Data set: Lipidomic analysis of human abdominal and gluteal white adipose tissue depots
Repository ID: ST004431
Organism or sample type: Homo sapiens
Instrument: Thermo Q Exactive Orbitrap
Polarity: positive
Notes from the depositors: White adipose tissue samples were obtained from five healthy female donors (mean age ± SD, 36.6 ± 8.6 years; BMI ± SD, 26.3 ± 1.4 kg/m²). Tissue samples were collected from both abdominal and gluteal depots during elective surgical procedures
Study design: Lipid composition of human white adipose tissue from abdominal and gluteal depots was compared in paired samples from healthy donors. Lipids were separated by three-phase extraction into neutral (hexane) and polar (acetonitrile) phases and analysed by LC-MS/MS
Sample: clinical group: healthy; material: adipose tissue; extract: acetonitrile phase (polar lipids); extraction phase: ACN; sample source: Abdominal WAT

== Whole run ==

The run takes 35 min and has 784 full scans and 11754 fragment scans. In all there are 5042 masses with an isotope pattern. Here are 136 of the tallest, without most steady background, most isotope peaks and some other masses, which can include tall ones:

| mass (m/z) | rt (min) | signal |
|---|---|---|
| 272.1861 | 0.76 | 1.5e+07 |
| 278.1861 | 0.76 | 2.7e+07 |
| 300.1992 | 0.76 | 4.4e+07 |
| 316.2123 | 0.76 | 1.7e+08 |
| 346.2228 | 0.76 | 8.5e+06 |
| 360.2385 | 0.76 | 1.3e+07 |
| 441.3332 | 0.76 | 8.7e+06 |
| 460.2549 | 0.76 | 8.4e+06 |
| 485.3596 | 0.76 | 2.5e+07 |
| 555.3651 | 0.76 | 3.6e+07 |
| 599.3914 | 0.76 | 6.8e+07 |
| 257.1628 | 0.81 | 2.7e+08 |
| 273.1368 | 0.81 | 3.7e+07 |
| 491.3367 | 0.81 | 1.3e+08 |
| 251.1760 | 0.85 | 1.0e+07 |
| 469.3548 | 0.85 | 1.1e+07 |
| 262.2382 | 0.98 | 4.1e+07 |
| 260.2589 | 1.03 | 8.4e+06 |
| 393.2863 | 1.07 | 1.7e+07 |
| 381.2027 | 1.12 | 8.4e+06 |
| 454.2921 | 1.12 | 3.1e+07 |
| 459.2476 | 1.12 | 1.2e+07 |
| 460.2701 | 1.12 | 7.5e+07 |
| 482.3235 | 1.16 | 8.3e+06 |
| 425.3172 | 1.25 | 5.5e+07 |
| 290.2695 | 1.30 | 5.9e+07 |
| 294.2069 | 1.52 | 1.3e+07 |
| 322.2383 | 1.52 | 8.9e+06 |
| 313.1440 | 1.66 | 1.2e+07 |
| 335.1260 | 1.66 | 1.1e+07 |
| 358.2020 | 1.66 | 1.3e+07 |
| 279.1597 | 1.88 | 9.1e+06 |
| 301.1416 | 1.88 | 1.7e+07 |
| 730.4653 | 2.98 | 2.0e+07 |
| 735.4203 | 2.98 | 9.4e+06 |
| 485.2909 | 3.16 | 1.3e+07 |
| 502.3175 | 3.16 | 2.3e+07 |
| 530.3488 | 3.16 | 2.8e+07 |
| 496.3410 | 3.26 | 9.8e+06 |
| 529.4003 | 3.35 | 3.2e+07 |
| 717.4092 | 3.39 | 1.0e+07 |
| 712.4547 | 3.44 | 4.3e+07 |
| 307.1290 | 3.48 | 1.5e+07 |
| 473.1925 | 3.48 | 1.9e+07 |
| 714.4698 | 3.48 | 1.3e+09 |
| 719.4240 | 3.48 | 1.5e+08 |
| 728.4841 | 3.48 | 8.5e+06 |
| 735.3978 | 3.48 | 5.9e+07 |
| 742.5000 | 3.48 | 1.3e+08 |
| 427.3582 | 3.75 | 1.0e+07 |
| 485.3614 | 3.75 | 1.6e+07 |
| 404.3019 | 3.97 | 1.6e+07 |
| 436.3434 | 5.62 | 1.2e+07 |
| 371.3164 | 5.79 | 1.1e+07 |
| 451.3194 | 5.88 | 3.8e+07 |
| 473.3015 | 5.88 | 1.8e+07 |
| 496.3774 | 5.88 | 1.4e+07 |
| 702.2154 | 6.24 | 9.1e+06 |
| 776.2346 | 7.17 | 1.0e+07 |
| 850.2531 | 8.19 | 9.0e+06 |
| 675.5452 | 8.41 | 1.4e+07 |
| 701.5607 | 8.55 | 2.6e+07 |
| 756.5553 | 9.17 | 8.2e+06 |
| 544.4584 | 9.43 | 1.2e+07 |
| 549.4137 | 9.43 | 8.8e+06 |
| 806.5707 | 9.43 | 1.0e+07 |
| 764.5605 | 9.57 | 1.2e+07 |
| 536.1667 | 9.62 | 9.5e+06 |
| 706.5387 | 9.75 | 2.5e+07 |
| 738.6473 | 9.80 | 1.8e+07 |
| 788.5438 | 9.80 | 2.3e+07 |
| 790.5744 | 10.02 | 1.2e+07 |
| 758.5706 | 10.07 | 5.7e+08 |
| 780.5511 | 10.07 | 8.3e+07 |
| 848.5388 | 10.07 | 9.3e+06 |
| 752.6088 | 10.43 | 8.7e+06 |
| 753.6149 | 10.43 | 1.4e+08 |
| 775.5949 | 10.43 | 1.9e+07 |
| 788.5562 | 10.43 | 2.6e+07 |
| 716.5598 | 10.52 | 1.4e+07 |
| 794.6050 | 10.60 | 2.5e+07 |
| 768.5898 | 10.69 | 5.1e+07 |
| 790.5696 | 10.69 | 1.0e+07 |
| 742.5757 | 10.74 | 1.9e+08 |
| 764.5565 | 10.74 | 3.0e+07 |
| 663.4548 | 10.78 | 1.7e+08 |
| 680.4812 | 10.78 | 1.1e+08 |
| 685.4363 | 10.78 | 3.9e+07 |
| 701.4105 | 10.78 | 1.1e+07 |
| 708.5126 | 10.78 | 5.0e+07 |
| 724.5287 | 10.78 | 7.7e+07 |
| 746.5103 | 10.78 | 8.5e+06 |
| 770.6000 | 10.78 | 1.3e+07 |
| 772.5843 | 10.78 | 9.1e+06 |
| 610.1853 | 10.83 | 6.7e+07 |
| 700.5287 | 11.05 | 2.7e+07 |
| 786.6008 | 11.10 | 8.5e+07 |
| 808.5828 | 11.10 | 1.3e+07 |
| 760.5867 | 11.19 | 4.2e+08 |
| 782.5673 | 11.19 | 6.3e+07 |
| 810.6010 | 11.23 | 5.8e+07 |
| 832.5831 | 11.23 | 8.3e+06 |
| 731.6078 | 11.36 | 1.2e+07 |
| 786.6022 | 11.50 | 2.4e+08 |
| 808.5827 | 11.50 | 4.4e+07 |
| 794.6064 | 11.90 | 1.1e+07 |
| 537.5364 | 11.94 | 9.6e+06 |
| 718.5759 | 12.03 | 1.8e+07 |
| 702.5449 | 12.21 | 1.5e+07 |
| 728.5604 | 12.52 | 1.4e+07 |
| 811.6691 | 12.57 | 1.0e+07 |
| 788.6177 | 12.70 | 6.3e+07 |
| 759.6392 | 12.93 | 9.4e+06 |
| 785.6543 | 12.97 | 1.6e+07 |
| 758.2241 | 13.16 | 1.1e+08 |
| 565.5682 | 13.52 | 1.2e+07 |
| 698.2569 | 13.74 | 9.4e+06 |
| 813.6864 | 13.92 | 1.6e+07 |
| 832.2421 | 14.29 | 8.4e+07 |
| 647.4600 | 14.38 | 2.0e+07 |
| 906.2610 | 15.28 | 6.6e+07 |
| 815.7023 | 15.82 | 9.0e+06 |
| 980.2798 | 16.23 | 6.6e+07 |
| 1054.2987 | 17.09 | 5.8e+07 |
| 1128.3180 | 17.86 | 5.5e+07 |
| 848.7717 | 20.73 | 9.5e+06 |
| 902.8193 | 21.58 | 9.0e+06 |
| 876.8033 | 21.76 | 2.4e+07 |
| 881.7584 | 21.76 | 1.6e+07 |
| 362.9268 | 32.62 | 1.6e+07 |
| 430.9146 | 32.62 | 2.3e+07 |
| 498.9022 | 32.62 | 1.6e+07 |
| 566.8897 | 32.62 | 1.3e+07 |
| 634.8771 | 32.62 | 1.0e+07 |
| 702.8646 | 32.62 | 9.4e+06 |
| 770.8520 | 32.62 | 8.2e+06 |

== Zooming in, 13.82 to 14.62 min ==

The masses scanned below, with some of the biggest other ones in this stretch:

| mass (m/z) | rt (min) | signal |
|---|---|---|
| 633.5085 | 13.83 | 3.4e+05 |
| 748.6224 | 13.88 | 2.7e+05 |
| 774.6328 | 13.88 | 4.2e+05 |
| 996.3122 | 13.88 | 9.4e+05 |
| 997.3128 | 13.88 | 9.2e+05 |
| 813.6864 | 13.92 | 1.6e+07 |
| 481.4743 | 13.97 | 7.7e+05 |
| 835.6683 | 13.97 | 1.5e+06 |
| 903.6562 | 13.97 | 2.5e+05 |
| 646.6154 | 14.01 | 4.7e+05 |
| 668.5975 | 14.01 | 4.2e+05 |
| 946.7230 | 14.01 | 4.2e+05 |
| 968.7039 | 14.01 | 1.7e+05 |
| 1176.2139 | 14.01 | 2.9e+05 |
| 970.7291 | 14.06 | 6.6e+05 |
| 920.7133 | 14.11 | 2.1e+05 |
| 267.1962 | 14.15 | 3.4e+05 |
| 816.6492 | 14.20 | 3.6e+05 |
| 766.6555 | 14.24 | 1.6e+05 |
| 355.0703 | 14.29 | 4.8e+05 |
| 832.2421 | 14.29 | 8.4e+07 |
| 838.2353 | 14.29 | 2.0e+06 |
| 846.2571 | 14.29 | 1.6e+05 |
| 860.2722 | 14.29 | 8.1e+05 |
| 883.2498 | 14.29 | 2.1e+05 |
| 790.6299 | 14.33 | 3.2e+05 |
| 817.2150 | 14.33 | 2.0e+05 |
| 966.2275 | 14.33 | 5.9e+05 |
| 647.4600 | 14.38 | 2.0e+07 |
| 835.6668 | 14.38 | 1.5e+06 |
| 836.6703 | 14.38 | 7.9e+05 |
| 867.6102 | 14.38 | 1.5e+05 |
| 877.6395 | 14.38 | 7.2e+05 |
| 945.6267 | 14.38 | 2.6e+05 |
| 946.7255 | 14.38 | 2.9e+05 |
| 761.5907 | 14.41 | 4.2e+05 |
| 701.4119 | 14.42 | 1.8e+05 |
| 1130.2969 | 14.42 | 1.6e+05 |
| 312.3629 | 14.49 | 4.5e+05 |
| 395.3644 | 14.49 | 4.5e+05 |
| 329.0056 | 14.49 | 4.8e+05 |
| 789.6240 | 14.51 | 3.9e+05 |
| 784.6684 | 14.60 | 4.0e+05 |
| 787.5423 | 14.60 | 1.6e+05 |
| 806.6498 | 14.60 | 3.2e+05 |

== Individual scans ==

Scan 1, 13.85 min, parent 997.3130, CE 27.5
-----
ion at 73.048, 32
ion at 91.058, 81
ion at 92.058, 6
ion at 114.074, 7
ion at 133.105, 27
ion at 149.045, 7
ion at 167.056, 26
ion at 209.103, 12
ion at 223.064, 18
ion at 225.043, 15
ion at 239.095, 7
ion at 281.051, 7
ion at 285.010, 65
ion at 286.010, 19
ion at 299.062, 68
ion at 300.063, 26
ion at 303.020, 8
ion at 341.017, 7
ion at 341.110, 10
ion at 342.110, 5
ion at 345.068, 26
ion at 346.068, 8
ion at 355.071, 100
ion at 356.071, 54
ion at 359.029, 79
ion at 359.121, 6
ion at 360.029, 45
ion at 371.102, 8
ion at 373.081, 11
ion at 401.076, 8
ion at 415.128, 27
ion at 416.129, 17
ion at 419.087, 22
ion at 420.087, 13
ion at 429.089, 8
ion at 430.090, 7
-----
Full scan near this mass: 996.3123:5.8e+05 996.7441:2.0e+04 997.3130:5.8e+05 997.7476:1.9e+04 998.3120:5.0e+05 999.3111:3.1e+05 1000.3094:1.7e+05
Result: Reads as siloxane background ion. Confidence 0.95.

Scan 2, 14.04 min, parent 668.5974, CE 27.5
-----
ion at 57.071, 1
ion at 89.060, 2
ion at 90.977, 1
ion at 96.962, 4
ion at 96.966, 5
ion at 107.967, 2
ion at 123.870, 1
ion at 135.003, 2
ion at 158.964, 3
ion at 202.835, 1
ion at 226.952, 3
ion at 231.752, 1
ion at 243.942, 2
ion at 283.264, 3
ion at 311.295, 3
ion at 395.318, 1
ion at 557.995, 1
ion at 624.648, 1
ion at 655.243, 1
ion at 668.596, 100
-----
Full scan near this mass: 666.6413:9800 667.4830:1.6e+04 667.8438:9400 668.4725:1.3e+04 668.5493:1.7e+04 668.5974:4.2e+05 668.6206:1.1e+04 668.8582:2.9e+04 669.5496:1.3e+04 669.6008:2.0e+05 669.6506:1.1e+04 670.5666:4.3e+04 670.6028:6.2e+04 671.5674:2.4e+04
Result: Ion formula C42H79NNaO3+; adduct and structure open. Another ion of the same compound would help confirm this.

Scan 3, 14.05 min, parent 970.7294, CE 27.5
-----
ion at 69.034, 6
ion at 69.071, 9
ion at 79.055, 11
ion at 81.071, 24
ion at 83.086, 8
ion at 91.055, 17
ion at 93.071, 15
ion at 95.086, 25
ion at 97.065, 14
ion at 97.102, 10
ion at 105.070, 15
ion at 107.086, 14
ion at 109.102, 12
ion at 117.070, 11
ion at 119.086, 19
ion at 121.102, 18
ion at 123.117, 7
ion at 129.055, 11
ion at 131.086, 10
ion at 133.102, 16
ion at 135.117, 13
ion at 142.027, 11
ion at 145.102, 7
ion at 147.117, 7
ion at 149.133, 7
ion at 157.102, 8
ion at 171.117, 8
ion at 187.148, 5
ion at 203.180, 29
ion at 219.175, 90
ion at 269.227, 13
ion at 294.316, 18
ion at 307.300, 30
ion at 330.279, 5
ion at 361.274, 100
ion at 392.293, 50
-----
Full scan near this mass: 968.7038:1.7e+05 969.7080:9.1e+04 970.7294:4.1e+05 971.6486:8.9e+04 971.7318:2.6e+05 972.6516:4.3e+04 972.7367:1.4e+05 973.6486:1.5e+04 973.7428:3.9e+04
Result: Low-mass fragments fit 171.117 C13H15+, 157.102 C12H13+, 149.133 C11H17+, 147.117 C11H15+, 145.102 C11H13+, 135.117 C10H15+, 133.102 C10H13+, 131.086 C10H11+, 129.055 C6H9O3+, 123.117 C9H15+, 121.102 C9H13+, 119.086 C9H11+, 117.070 C9H9+, 109.102 C8H13+, 107.086 C8H11+, 105.070 C8H9+, 97.102 C7H13+, 97.065 C6H9O+, 95.086 C7H11+, 93.071 C7H9+, 91.055 C7H7+, 83.086 C6H11+, 81.071 C6H9+, 79.055 C6H7+. Often a marker: 91.055 (benzyl or tropylium); isomers are possible.

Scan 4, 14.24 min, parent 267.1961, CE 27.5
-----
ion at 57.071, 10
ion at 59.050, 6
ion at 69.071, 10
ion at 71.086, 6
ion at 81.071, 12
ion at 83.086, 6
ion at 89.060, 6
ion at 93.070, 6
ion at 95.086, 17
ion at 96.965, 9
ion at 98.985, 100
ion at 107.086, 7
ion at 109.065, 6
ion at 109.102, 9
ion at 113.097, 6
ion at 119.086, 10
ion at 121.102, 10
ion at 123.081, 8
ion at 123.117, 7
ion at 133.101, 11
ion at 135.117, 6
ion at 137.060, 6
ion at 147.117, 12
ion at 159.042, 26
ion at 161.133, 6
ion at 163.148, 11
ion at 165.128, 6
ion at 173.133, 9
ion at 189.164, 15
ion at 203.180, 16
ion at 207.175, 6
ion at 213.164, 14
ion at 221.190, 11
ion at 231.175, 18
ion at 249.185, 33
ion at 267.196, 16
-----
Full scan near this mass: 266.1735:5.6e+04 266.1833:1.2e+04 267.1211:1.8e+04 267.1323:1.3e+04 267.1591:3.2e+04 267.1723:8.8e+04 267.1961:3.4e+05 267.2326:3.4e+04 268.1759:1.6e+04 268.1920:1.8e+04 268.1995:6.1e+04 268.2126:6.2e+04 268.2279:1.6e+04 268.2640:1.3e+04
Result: Ion formula C16H27O3+; adduct and structure open. Confidence 0.96.
Peak formulas, by exact mass:
57.071 = C4H9+
59.050 = C3H7O+
69.071 = C5H9+ (C11H18O3 lost)
71.086 = C5H11+ (C11H16O3 lost)
81.071 = C6H9+ (C10H18O3 lost)
83.086 = C6H11+ (C10H16O3 lost)
93.070 = C7H9+ (C9H18O3 lost)
95.086 = C7H11+ (C9H16O3 lost)
107.086 = C8H11+ (C8H16O3 lost)
109.065 = C7H9O+ (C9H18O2 lost)
109.102 = C8H13+ (C8H14O3 lost)
113.097 = C7H13O+ (C9H14O2 lost)
119.086 = C9H11+ (C7H16O3 lost)
121.102 = C9H13+ (C7H14O3 lost)
123.081 = C8H11O+ (C8H16O2 lost)
123.117 = C9H15+ (C7H12O3 lost)
133.101 = C10H13+ (C6H14O3 lost)
135.117 = C10H15+ (C6H12O3 lost)
137.060 = C8H9O2+ (C8H18O lost)
147.117 = C11H15+ (C5H12O3 lost)
161.133 = C12H17+ (C4H10O3 lost)
163.148 = C12H19+ (C4H8O3 lost)
165.128 = C11H17O+ (C5H10O2 lost)
173.133 = C13H17+
189.164 = C14H21+ (C2H6O3 lost)
203.180 = C15H23+ (CH2O2 + H2O lost)
207.175 = C14H23O+ (C2H4O2 lost)
213.164 = C16H21+ (3 H2O lost)
221.190 = C15H25O+ (CH2O2 lost)
231.175 = C16H23O+ (2 H2O lost)
249.185 = C16H25O2+ (H2O lost)
267.196 = C16H27O3+ (precursor)

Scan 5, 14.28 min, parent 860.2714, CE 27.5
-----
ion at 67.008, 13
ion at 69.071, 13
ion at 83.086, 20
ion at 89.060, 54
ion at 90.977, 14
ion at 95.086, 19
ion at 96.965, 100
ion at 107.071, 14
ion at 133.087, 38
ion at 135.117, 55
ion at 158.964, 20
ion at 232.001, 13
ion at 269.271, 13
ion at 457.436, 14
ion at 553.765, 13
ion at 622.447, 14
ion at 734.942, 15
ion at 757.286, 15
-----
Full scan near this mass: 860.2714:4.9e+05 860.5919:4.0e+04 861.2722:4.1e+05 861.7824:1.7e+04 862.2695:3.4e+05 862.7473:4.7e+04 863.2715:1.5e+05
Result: Low-mass fragments fit 135.117 C10H15+, 133.087 C6H13O3+, 107.071 C4H11O3+, 95.086 C7H11+, 89.060 C4H9O2+, 83.086 C6H11+. Often a marker: 133.087 (polyethylene glycol unit), 89.060 (polyethylene glycol unit); isomers are possible.

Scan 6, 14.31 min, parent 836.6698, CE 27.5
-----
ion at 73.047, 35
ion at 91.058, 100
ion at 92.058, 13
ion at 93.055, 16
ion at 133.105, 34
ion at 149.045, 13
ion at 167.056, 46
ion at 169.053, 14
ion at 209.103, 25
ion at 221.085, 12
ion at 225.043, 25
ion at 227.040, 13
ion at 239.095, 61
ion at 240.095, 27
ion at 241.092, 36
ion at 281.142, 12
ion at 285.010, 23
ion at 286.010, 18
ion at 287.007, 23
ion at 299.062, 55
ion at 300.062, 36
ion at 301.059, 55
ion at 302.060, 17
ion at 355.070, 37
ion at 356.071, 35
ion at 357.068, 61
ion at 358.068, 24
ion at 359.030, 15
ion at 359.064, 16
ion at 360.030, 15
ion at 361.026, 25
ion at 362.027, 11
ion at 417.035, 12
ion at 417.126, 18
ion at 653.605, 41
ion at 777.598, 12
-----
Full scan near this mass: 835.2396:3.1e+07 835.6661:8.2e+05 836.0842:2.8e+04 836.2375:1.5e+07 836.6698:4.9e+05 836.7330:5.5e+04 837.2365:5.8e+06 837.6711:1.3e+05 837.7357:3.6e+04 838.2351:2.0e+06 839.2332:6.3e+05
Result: Best ion formula, uncertain: C47H93N2NaO6P+. What was isolated is the M+1 isotope of that ion. The spectrum may be mixed.

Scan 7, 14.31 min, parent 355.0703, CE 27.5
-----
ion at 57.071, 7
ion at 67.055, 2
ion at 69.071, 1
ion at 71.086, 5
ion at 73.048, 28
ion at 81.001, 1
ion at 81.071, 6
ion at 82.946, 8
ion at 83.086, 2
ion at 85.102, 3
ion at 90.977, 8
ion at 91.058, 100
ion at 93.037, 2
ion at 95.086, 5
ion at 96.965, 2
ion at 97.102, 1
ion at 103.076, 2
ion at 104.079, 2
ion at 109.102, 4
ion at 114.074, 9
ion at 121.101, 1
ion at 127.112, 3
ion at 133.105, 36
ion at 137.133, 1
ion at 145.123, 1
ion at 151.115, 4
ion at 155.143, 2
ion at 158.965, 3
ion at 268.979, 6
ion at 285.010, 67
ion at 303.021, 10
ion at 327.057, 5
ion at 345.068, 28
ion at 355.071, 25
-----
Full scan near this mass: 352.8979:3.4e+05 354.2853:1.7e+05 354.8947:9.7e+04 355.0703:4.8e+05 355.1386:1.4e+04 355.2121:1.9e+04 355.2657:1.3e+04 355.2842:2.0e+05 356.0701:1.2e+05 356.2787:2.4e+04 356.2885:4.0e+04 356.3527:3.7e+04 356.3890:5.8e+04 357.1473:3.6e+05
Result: Reads as siloxane background ion. Confidence 0.95.

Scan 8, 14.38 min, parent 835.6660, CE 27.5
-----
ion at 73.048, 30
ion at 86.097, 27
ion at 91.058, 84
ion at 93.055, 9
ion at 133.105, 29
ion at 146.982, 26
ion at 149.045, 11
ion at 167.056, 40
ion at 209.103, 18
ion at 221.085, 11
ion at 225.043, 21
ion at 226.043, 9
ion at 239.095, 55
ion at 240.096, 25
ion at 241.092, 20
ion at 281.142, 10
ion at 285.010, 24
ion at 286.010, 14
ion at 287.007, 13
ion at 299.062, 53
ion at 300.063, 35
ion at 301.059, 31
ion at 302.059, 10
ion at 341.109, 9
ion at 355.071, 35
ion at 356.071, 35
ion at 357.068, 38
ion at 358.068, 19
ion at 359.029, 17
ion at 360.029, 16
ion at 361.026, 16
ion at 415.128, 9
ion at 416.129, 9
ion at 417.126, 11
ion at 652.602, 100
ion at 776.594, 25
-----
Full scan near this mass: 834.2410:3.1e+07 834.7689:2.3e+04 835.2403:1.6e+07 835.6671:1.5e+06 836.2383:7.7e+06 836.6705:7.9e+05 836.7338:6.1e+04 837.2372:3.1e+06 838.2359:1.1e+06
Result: Best ion formula, uncertain: C47H93N2NaO6P+. This scan alone may not settle the call. The spectrum may be mixed.

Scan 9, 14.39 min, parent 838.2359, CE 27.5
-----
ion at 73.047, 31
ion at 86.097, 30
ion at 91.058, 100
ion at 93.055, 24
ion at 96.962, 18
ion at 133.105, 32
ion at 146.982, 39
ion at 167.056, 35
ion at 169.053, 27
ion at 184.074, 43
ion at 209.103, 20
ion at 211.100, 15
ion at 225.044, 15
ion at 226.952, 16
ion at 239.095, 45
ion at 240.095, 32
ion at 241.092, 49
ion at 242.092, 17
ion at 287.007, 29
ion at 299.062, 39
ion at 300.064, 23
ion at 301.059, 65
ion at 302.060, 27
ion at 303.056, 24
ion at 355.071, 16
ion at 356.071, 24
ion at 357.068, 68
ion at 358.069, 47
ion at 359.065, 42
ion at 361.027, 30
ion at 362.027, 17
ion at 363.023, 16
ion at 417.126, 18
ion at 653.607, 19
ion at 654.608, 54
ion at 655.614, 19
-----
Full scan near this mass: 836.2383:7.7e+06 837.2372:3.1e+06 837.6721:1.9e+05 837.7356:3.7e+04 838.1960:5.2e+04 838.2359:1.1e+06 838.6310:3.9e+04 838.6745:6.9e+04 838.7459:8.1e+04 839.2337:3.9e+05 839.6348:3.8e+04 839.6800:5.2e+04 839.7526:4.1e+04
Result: Low-mass fragments fit 93.055 C3H9O3+, 86.097 C5H12N+.

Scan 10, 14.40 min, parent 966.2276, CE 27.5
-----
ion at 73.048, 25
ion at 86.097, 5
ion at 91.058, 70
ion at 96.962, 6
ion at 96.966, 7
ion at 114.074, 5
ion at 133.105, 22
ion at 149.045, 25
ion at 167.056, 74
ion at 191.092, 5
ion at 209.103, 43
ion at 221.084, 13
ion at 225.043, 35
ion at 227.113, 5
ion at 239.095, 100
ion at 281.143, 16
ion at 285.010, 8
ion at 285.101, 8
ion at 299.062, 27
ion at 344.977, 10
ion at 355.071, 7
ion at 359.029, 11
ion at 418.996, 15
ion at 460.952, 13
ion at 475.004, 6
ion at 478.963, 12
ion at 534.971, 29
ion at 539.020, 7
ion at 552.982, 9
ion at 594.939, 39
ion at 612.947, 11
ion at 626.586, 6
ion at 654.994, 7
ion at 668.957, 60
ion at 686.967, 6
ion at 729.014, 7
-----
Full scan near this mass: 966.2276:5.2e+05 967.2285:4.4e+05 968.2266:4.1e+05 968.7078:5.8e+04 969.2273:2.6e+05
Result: Reads as siloxane background ion. Confidence 0.95.

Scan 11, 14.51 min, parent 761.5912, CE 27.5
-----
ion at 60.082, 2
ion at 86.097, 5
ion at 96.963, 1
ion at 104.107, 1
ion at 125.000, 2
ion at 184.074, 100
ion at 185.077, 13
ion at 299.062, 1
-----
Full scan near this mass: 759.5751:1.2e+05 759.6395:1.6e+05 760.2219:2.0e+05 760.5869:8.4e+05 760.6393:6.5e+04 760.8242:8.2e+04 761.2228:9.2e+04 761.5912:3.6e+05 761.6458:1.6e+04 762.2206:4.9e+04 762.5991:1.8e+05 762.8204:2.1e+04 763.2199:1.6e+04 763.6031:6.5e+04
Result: Probably PC 34:1, C42H82NO8P, as [M+H]+. What was isolated is the M+1 isotope of that ion. Confidence 0.87.

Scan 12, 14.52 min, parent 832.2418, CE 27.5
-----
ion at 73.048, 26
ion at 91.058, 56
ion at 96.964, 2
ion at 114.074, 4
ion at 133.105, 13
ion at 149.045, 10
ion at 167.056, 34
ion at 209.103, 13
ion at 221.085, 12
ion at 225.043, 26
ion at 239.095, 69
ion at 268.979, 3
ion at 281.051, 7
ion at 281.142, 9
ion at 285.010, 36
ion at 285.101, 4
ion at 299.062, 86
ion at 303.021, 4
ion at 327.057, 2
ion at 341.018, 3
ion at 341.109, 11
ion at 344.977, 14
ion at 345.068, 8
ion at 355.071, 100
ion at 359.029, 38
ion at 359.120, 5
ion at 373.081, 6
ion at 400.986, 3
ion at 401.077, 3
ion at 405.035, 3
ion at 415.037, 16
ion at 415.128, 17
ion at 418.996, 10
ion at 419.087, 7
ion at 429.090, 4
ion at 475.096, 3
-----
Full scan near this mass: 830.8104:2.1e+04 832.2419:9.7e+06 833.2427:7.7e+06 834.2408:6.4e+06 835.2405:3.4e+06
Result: Reads as siloxane background ion. Confidence 0.95.

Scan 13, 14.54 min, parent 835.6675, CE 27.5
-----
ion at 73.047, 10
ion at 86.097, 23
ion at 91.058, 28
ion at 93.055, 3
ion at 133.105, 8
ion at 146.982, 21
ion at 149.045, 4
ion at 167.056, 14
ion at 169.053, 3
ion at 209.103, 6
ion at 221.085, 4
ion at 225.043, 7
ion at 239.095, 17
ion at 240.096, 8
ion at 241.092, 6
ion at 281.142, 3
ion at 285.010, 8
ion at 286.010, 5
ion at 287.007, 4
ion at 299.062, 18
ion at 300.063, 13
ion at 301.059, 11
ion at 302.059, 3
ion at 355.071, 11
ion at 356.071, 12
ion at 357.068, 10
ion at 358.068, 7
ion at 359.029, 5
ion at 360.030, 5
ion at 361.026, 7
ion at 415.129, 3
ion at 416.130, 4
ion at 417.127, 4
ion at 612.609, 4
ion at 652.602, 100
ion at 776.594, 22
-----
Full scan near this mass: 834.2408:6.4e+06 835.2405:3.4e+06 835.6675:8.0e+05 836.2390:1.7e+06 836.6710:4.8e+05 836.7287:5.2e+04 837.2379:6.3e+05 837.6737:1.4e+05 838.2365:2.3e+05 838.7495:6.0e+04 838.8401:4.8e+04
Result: Probably SM 42:2;O2, C47H93N2O6P, as [M+Na]+. Confidence 0.74. The spectrum may be mixed.
Peak formulas, by exact mass:
86.097 = C5H12N+
146.982 = C2H5NaO4P+
652.602 = C42H79NNaO2+ (C5H14NO4P lost)
776.594 = C44H84NNaO6P+ (C3H9N lost)

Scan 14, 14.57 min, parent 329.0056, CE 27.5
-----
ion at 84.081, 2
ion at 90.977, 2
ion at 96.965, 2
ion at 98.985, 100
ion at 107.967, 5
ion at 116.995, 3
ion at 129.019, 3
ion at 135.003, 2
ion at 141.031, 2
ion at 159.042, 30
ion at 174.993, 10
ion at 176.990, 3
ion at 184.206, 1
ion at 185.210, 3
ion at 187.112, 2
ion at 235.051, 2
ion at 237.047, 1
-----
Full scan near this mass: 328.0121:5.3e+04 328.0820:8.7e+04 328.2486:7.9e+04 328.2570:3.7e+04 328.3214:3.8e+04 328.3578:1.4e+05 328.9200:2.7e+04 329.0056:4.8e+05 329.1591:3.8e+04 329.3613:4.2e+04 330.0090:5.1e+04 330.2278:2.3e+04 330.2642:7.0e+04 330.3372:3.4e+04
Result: Best ion formula, uncertain: C9H19Cl3O4P+. What was isolated is the M+2 isotope of that ion.

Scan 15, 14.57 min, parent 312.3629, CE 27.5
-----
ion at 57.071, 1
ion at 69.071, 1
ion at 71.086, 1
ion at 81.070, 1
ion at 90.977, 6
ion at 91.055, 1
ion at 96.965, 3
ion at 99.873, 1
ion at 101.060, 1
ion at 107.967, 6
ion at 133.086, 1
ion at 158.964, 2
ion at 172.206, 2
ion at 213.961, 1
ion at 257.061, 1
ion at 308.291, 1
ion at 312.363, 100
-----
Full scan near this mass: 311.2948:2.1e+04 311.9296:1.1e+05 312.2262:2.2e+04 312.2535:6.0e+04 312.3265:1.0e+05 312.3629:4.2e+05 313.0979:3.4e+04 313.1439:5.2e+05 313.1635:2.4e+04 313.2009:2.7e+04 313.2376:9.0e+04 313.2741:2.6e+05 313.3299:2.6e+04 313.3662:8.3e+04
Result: Low-mass fragments fit 172.206 C11H26N+, 101.060 C5H9O2+, 91.055 C7H7+, 81.070 C6H9+, 69.071 C5H9+. Often a marker: 91.055 (benzyl or tropylium); isomers are possible.

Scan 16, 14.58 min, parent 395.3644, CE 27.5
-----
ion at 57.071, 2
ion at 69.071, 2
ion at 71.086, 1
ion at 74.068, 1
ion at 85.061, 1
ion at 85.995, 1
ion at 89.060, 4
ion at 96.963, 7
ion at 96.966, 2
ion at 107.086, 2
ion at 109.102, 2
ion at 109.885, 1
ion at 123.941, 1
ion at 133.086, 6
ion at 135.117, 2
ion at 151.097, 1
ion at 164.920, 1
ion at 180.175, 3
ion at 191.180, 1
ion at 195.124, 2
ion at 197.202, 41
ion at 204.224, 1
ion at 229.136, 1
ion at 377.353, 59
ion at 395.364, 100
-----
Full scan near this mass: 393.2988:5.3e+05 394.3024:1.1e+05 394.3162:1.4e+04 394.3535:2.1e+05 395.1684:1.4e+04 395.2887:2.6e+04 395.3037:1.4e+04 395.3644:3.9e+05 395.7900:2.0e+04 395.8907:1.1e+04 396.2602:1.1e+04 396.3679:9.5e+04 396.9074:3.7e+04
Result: Best ion formula, uncertain: C24H47N2O2+. Confidence 0.78.
Peak formulas, by exact mass:
180.175 = C12H22N+
197.202 = C12H25N2+ (C12H22O2 lost)
377.353 = C24H45N2O+ (H2O lost)
395.364 = C24H47N2O2+ (precursor)
Possible structures for C24H46N2O2 [M+H]+ (probability):
0.35 1,14-diazacyclohexacosane-2,15-dione, O=C1CCCCCCCCCCCNC(=O)CCCCCCCCCCCN1
0.65 not listed

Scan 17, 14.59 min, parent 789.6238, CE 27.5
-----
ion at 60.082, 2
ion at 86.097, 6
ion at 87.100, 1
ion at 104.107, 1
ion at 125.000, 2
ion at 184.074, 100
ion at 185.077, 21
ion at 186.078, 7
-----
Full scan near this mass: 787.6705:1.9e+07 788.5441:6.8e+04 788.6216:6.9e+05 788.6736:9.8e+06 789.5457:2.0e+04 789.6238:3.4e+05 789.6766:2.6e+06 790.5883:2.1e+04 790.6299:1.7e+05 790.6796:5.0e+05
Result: Probably PC 36:1, C44H86NO8P, as [M+H]+. What was isolated is the M+1 isotope of that ion. Confidence 0.85. The spectrum may be mixed.

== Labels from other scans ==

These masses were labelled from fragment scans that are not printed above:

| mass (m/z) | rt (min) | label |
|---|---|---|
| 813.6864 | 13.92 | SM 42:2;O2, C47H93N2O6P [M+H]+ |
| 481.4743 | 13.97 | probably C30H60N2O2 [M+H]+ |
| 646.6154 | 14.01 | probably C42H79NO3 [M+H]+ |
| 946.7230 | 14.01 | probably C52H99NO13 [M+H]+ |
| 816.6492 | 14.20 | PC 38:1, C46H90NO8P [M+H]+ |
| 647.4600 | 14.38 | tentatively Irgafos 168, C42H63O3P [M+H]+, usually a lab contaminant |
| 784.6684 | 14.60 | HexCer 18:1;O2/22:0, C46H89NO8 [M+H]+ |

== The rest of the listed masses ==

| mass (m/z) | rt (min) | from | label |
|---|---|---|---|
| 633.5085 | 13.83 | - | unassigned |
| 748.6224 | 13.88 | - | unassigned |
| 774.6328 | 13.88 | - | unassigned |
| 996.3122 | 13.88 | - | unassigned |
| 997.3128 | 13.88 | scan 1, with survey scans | probably an isotope peak of 996.3122 |
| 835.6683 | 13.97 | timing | probably [M+Na]+ of the molecule that gives 813.6864 (SM 42:2;O2) |
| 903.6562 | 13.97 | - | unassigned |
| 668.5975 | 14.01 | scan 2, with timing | probably [M+Na]+ of the molecule that gives 646.6154 (C42H79NO3) |
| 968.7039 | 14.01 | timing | probably [M+Na]+ of the molecule that gives 946.7230 (C52H99NO13) |
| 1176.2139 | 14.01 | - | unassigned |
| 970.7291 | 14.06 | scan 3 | unassigned |
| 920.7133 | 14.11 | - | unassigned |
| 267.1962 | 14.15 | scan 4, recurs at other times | C16H27O3+ (perhaps background, or a peak's tail) |
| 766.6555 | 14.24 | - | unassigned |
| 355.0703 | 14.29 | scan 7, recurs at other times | probably a siloxane background ion (perhaps background, or a peak's tail) |
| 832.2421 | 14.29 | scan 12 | probably a siloxane background ion |
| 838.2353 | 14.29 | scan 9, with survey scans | probably an isotope peak of 836.2377 |
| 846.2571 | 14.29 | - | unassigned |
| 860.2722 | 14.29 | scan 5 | unassigned |
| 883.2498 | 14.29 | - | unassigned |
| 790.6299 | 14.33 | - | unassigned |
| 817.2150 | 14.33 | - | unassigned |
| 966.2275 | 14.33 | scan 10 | probably a siloxane background ion |
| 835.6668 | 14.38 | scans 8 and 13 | likely SM 42:2;O2, C47H93N2O6P [M+Na]+ (the spectrum may be mixed) |
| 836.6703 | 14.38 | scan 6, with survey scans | probably an isotope peak of 835.6668 |
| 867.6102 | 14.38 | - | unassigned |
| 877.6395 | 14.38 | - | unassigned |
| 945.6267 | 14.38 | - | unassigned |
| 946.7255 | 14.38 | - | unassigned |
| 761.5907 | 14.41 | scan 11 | perhaps an isotope peak of C42H83NO8P+ |
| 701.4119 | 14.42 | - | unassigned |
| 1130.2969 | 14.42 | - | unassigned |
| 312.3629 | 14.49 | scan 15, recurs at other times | unassigned (perhaps background, or a peak's tail) |
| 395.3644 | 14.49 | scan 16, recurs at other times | tentatively C24H47N2O2+ (perhaps background, or a peak's tail) |
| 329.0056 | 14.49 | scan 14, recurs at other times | perhaps an isotope peak of C9H19Cl3O4P+ (perhaps background, or a peak's tail) |
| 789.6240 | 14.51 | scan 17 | perhaps an isotope peak of C44H87NO8P+ |
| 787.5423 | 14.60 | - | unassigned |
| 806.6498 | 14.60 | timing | probably [M+Na]+ of the molecule that gives 784.6684 (HexCer 18:1;O2/22:0) |

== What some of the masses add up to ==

- At 13.92 min, 2 masses probably come from one molecule, SM 42:2;O2 (C47H93N2O6P): 813.6864 [M+H]+ and 835.6683 [M+Na]+.
- At 14.01 min, 2 masses probably come from one molecule, C42H79NO3: 646.6154 [M+H]+ and 668.5975 [M+Na]+.
- At 14.01 min, 2 masses probably come from one molecule, C52H99NO13: 946.7230 [M+H]+ and 968.7039 [M+Na]+.
- At 14.60 min, 2 masses probably come from one molecule, HexCer 18:1;O2/22:0 (C46H89NO8): 784.6684 [M+H]+ and 806.6498 [M+Na]+.